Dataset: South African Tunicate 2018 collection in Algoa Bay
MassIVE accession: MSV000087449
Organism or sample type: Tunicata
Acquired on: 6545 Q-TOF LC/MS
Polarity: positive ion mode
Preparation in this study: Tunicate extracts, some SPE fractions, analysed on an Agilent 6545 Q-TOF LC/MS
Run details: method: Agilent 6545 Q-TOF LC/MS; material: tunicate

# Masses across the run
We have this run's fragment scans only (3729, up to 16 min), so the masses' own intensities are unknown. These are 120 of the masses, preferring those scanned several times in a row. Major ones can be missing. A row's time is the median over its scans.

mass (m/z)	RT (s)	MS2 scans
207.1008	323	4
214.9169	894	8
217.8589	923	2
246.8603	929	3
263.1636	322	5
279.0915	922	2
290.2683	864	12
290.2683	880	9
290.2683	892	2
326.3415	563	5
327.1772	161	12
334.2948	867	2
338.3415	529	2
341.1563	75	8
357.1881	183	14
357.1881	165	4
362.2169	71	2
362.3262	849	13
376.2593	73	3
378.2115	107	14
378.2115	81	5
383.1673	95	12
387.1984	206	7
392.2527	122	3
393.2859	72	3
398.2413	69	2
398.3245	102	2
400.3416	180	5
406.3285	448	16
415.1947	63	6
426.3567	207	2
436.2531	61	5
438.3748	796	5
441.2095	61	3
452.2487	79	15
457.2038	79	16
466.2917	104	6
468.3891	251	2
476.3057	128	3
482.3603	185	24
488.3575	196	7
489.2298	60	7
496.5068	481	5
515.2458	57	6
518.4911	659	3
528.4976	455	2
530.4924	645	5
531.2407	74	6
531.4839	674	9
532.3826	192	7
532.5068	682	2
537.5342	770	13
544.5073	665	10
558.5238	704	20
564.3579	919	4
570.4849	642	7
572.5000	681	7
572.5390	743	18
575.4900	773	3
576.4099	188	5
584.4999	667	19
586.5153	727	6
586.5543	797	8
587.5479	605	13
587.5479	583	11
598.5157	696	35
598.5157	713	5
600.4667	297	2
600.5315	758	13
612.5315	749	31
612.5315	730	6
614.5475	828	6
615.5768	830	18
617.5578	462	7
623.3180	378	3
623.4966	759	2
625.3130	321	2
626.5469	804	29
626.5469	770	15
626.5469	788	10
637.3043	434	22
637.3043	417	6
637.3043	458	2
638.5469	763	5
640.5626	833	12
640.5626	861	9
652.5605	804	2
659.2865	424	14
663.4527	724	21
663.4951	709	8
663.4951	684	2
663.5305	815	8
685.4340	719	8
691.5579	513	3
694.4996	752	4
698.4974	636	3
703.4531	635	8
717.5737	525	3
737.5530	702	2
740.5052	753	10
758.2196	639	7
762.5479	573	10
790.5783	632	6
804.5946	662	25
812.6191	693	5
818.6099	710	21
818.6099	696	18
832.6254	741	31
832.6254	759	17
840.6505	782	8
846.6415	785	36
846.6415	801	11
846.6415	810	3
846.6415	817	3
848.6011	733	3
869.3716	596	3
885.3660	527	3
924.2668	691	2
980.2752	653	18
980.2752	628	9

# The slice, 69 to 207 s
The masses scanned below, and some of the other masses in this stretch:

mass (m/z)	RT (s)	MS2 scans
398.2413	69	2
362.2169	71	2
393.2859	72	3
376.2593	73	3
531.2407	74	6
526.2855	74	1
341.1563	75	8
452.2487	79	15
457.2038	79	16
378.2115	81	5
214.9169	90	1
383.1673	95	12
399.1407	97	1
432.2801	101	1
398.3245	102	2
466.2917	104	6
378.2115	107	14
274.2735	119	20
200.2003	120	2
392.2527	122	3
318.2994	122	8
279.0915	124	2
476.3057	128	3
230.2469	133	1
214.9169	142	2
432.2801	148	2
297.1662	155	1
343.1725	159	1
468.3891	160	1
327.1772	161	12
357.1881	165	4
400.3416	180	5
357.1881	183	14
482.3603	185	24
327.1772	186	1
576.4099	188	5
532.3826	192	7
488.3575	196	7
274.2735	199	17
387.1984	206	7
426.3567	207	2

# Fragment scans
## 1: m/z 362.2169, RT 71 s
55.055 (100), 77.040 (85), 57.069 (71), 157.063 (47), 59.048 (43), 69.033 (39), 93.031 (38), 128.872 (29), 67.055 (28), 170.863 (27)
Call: Tentative composition C17H32NO7+.

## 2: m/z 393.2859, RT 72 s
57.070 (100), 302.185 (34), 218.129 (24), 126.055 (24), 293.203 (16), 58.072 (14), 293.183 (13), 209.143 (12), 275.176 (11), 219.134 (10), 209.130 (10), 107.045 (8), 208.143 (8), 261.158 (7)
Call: Tentative composition C21H37N4O3+. Another ion of the same compound would help confirm this. Confidence 0.70.
Peaks: 293.203 C20H25N2+; 275.176 C16H23N2O2+ loss of C5H14N2O; 218.129 C12H16N3O+ loss of C9H21NO2; 126.055 C6H8NO2+; 107.045 C2H7N2O3+; 57.070 C4H9+

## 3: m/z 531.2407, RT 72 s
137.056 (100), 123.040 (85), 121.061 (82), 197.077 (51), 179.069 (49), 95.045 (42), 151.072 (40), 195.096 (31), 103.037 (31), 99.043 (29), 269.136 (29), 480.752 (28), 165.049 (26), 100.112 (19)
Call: Low-mass fragments fit 100.112 C6H14N+.

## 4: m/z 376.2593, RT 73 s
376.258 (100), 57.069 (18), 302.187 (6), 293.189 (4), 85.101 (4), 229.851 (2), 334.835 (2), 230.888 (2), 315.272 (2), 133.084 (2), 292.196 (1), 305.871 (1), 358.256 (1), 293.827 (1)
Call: Tentatively CC(C)(C)C(=O)Nc1cc(NC(=O)C(C)(C)C)cc(NC(=O)C(C)(C)C)c1 (C21H33N3O3, [M+H]+). A better scan would help confirm this. Confidence 0.66.
Candidates for C21H33N3O3 [M+H]+, with the chance of each: CC(C)(C)C(=O)Nc1cc(NC(=O)C(C)(C)C)cc(NC(=O)C(C)(C)C)c1: 0.66; none of these: 0.34
Peaks: 376.258 C21H34N3O3+ precursor; 302.187 C17H24N3O2+ loss of C4H10O; 85.101 C6H13+; 57.069 C4H9+

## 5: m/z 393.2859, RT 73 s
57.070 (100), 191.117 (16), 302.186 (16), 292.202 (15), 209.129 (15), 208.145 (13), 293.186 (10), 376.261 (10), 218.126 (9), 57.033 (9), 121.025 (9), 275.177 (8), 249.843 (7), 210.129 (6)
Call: Comes out with scan 4, and together they fit one molecule, C21H33N3O3, as [M+H]+ there and [M+NH4]+ here. Tentatively CC(C)(C)C(=O)Nc1cc(NC(=O)C(C)(C)C)cc(NC(=O)C(C)(C)C)c1 (C21H33N3O3, [M+NH4]+). Confidence 0.69.
Candidates for C21H33N3O3 [M+NH4]+, with the chance of each: CC(C)(C)C(=O)Nc1cc(NC(=O)C(C)(C)C)cc(NC(=O)C(C)(C)C)c1: 0.69; CC(C)(C)C(=O)Nc1cccc(NC(=O)C(C)(C)C)c1NC(=O)C(C)(C)C: 0.04; none of these: 0.27
Peaks: 376.261 C21H34N3O3+ loss of NH3; 302.186 C19H26O3+•; 293.186 C16H25N2O3+ loss of C5H12N2; 292.202 C16H26N3O2+ loss of C5H11NO; 209.129 C11H17N2O2+ loss of C10H20N2O; 208.145 C11H18N3O+ loss of C10H19NO2; 57.070 C4H9+; 57.033 C3H5O+

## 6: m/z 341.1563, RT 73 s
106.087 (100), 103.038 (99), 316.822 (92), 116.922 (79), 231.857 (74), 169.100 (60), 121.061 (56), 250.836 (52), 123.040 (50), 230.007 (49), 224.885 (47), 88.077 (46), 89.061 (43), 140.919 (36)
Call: Low-mass fragments fit 169.100 C13H13+, 103.038 C4H7O3+.

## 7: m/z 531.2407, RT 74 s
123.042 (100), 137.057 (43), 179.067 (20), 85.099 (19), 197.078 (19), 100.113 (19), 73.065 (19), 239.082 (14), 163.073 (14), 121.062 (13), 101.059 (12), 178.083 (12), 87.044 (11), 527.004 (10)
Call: Low-mass fragments fit 100.113 C6H14N+, 87.044 C4H7O2+, 73.065 C4H9O+.

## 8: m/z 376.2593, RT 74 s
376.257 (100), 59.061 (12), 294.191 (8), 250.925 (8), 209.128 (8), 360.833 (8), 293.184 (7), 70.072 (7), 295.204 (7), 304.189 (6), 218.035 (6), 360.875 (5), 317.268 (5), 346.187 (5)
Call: Tentative composition C21H34N3O3+. A better scan would help confirm this.

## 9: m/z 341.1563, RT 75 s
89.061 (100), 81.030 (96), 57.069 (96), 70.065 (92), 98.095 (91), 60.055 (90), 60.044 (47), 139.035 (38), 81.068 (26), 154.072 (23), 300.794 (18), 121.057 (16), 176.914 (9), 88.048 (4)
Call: Low-mass fragments fit 70.065 C4H8N+, 60.044 C2H6NO+.

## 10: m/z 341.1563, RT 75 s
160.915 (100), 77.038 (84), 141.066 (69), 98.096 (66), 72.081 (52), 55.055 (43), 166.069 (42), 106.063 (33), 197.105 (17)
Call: Low-mass fragments fit 141.066 C6H9N2O2+, 98.096 C6H12N+, 77.038 C6H5+, 72.081 C4H10N+.

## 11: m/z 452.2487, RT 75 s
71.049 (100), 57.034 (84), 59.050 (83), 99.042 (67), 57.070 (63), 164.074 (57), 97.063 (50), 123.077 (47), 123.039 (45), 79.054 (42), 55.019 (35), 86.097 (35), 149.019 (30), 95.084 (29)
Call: Tentative composition C20H38NO10+.

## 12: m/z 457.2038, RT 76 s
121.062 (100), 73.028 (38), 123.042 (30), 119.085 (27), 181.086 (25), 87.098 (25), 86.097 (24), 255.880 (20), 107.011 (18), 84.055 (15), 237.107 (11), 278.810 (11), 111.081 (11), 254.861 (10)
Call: Low-mass fragments fit 119.085 C9H11+, 111.081 C7H11O+, 86.097 C5H12N+, 84.055 C3H6N3+, 73.028 C3H5O2+.

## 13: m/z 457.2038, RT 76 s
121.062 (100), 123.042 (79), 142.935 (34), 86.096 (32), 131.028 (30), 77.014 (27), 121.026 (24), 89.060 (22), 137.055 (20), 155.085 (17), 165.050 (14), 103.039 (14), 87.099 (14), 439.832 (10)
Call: Low-mass fragments fit 155.085 C12H11+, 103.039 C4H7O3+, 89.060 C4H9O2+, 86.096 C5H12N+.

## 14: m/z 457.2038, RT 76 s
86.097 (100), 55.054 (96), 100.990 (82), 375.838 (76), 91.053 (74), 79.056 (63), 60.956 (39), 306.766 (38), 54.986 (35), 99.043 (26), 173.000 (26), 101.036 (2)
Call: Low-mass fragments fit 86.097 C5H12N+, 55.054 C4H7+.

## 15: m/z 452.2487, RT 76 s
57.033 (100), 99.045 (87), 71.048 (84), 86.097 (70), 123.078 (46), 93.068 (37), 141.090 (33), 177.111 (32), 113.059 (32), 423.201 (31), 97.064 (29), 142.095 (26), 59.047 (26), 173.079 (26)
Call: Tentative composition C20H38NO10+.

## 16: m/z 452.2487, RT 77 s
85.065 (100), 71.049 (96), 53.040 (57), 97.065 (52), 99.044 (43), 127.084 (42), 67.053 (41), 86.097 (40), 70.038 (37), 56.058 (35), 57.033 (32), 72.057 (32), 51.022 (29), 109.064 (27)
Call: Tentative composition C20H38NO10+. Confidence 0.54.
Candidates for C20H34O10 [M+NH4]+, with the chance of each: CC(OC(=O)CCCCCO)C(=O)OCCOC(=O)C(C)OC(=O)CCCCCO: 0.19; none of these: 0.81
Peaks: 109.064 C7H9O+; 99.044 C5H7O2+; 97.065 C6H9O+; 86.097 C5H12N+; 85.065 C5H9O+; 71.049 C4H7O+; 57.033 C3H5O+

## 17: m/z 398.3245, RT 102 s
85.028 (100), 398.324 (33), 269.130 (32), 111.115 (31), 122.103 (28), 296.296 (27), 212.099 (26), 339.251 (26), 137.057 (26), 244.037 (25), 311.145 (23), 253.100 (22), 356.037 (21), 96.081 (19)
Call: The ion is C23H44NO4+. A better scan would help confirm this. Some main peaks are unassigned, so the spectrum may be mixed.

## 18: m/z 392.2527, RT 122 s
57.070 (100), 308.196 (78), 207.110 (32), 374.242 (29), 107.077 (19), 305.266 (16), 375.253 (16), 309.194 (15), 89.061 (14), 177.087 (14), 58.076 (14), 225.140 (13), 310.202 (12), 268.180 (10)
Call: Tentative composition C21H34N3O4+. Confidence 0.75.
Candidates for C21H33N3O4 [M+H]+, with the chance of each: CC(C)(C)C(=O)Nc1cc(NC(=O)C(C)(C)C)c(O)c(NC(=O)C(C)(C)C)c1 (in silico): 0.19; none of these: 0.81
Peaks: 375.253 C21H33N3O3+•; 374.242 C21H32N3O3+ loss of H2O; 309.194 C17H27NO4+•; 308.196 C16H26N3O3+ loss of C5H8O; 268.180 C19H24O+•; 177.087 C6H13N2O4+; 57.070 C4H9+

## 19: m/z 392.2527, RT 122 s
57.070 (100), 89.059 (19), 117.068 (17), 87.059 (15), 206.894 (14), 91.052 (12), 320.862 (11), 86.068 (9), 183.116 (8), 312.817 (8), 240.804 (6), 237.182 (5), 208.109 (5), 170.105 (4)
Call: C21H34N3O4+; most likely C21H33N3O4 as [M+H]+. No structure assigned. A better scan would help confirm this. Confidence 0.70.
Candidates for C21H33N3O4 [M+H]+, with the chance of each: CC(C)(C)C(=O)Nc1cc(NC(=O)C(C)(C)C)c(O)c(NC(=O)C(C)(C)C)c1 (in silico): 0.12; none of these: 0.88
Peaks: 237.182 C10H25N2O4+ loss of C11H9N; 183.116 C14H15+; 57.070 C4H9+

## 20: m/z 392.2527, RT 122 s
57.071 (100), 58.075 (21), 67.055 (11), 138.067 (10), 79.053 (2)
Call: C21H34N3O4+; most likely C21H33N3O4 as [M+H]+. No structure assigned. A better scan would help confirm this. Confidence 0.70.
Candidates for C21H33N3O4 [M+H]+, with the chance of each: CC(C)(C)C(=O)Nc1cc(NC(=O)C(C)(C)C)c(O)c(NC(=O)C(C)(C)C)c1 (in silico): 0.12; none of these: 0.88
Peaks: 138.067 C6H8N3O+; 57.071 C4H9+

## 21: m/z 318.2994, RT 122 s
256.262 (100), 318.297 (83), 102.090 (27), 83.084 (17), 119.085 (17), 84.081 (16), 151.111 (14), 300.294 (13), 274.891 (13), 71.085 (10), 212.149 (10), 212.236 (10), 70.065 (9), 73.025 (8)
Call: Low-mass fragments fit 84.081 C5H10N+, 71.085 C5H11+, 70.065 C4H8N+.

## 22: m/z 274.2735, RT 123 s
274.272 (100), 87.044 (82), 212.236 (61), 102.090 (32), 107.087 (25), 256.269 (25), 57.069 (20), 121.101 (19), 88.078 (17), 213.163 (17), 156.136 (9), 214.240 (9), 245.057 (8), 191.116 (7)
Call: The ion is C16H36NO2+. Confidence 0.94.
Peaks: 274.272 C16H36NO2+ precursor; 212.236 C14H30N+ loss of C2H6O2; 121.101 C9H13+; 87.044 C4H7O2+; 57.069 C4H9+

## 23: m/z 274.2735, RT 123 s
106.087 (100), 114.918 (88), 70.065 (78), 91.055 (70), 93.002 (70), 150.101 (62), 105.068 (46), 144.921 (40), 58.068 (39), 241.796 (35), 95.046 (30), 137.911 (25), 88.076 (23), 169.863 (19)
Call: The ion is C16H36NO2+. Some main peaks are unassigned, so the spectrum may be mixed.

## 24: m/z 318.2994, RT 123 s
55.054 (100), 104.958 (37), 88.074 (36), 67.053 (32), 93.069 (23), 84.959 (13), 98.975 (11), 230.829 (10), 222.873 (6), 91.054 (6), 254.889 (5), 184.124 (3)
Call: Tentative composition C18H40NO3+. A better scan would help confirm this.

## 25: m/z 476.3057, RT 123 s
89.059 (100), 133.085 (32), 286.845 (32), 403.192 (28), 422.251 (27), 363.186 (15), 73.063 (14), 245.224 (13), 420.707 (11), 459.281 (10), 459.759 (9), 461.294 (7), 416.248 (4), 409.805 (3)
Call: [M+NH4]+ of C20H42O11, probably decaethylene glycol, OCCOCCOCCOCCOCCOCCOCCOCCOCCOCCO. Confidence 0.83. Likely class: Organooxygen compounds.
Candidates for C20H42O11 [M+NH4]+, with the chance of each: decaethylene glycol, OCCOCCOCCOCCOCCOCCOCCOCCOCCOCCO: 0.83; none of these: 0.17
Peaks: 459.281 C20H43O11+ loss of NH3; 416.248 C17H38NO10+ loss of C3H8O; 133.085 C6H13O3+; 89.059 C4H9O2+

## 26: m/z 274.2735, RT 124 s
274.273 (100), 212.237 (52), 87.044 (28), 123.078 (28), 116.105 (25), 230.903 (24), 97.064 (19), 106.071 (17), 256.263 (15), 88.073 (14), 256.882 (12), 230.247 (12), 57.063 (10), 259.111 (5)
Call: C16H36NO2+; most likely C16H35NO2 as [M+H]+. No structure assigned.

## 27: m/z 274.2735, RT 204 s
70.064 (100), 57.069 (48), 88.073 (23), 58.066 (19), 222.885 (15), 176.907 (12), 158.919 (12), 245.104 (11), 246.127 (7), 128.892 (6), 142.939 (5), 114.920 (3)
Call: The ion is C16H36NO2+. A better scan would help confirm this.

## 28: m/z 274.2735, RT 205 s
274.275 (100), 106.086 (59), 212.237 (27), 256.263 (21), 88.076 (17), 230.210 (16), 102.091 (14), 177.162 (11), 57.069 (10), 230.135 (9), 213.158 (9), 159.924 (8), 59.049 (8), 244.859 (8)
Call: Likely Lauryldiethanolamine, CCCCCCCCCCCCN(CCO)CCO or a close isomer (C16H35NO2, [M+H]+). Confidence 0.82. Likely class: Organonitrogen compounds.
Candidates, with the chance of each: Lauryldiethanolamine, CCCCCCCCCCCCN(CCO)CCO as [M+H]+: 0.44; Palmitic acid, CCCCCCCCCCCCCCCC(=O)O as [M+NH4]+: 0.08; none of these: 0.48
Peaks: 274.275 C16H36NO2+ precursor; 256.263 C16H34NO+ loss of H2O; 212.237 C14H30N+ loss of C2H6O2; 106.086 C4H12NO2+ loss of C12H24; 102.091 C5H12NO+ loss of C11H24O; 88.076 C4H10NO+ loss of C12H26O; 59.049 C3H7O+; 57.069 C4H9+

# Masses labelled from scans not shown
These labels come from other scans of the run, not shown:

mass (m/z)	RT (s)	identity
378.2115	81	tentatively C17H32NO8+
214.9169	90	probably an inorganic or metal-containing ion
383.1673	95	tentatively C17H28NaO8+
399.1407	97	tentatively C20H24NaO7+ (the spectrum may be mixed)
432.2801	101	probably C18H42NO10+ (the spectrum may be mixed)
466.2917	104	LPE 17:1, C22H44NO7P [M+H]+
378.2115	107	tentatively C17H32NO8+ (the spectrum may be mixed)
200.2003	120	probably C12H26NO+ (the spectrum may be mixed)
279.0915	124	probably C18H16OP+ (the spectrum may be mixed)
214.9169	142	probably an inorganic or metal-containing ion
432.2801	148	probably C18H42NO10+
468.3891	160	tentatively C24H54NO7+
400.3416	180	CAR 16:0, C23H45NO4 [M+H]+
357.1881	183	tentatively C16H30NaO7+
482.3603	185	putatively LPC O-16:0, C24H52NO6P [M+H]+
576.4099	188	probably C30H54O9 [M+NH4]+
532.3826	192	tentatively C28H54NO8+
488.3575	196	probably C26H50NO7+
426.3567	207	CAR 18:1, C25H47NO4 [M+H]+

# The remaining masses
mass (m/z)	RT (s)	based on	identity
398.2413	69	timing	probably [M+Na]+ of the molecule that gives 376.2593 (C21H33N3O3), usually a lab contaminant
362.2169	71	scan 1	tentatively C17H32NO7+
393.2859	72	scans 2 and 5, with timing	probably [M+NH4]+ of the molecule that gives 376.2593 (C21H33N3O3), usually a lab contaminant
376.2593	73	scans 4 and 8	tentatively CC(C)(C)C(=O)Nc1cc(NC(=O)C(C)(C)C)cc(NC(=O)C(C)(C)C)c1, C21H33N3O3 [M+H]+, usually a lab contaminant
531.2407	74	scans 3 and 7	unknown
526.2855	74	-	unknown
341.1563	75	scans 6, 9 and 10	unknown
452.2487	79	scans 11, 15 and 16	tentatively C20H38NO10+
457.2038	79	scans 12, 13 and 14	unknown
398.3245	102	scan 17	probably C23H44NO4+ (the spectrum may be mixed)
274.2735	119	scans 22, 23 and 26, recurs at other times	probably C16H35NO2 [M+H]+ (perhaps background, or a peak's tail)
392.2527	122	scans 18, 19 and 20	probably C21H33N3O4 [M+H]+
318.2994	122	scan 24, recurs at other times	tentatively C18H40NO3+ (perhaps background, or a peak's tail)
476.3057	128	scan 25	likely decaethylene glycol, C20H42O11 [M+NH4]+, usually a lab contaminant
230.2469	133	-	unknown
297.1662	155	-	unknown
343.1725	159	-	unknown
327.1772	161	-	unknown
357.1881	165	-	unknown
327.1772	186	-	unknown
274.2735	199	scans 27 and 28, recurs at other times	likely Lauryldiethanolamine or an isomer, C16H35NO2 [M+H]+, usually a lab contaminant (perhaps background, or a peak's tail)
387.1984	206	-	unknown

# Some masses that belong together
- At 73 s, 3 masses probably come from one molecule, tentatively CC(C)(C)C(=O)Nc1cc(NC(=O)C(C)(C)C)cc(NC(=O)C(C)(C)C)c1 (C21H33N3O3), usually a lab contaminant: 376.2593 [M+H]+, 398.2413 [M+Na]+ and 393.2859 [M+NH4]+.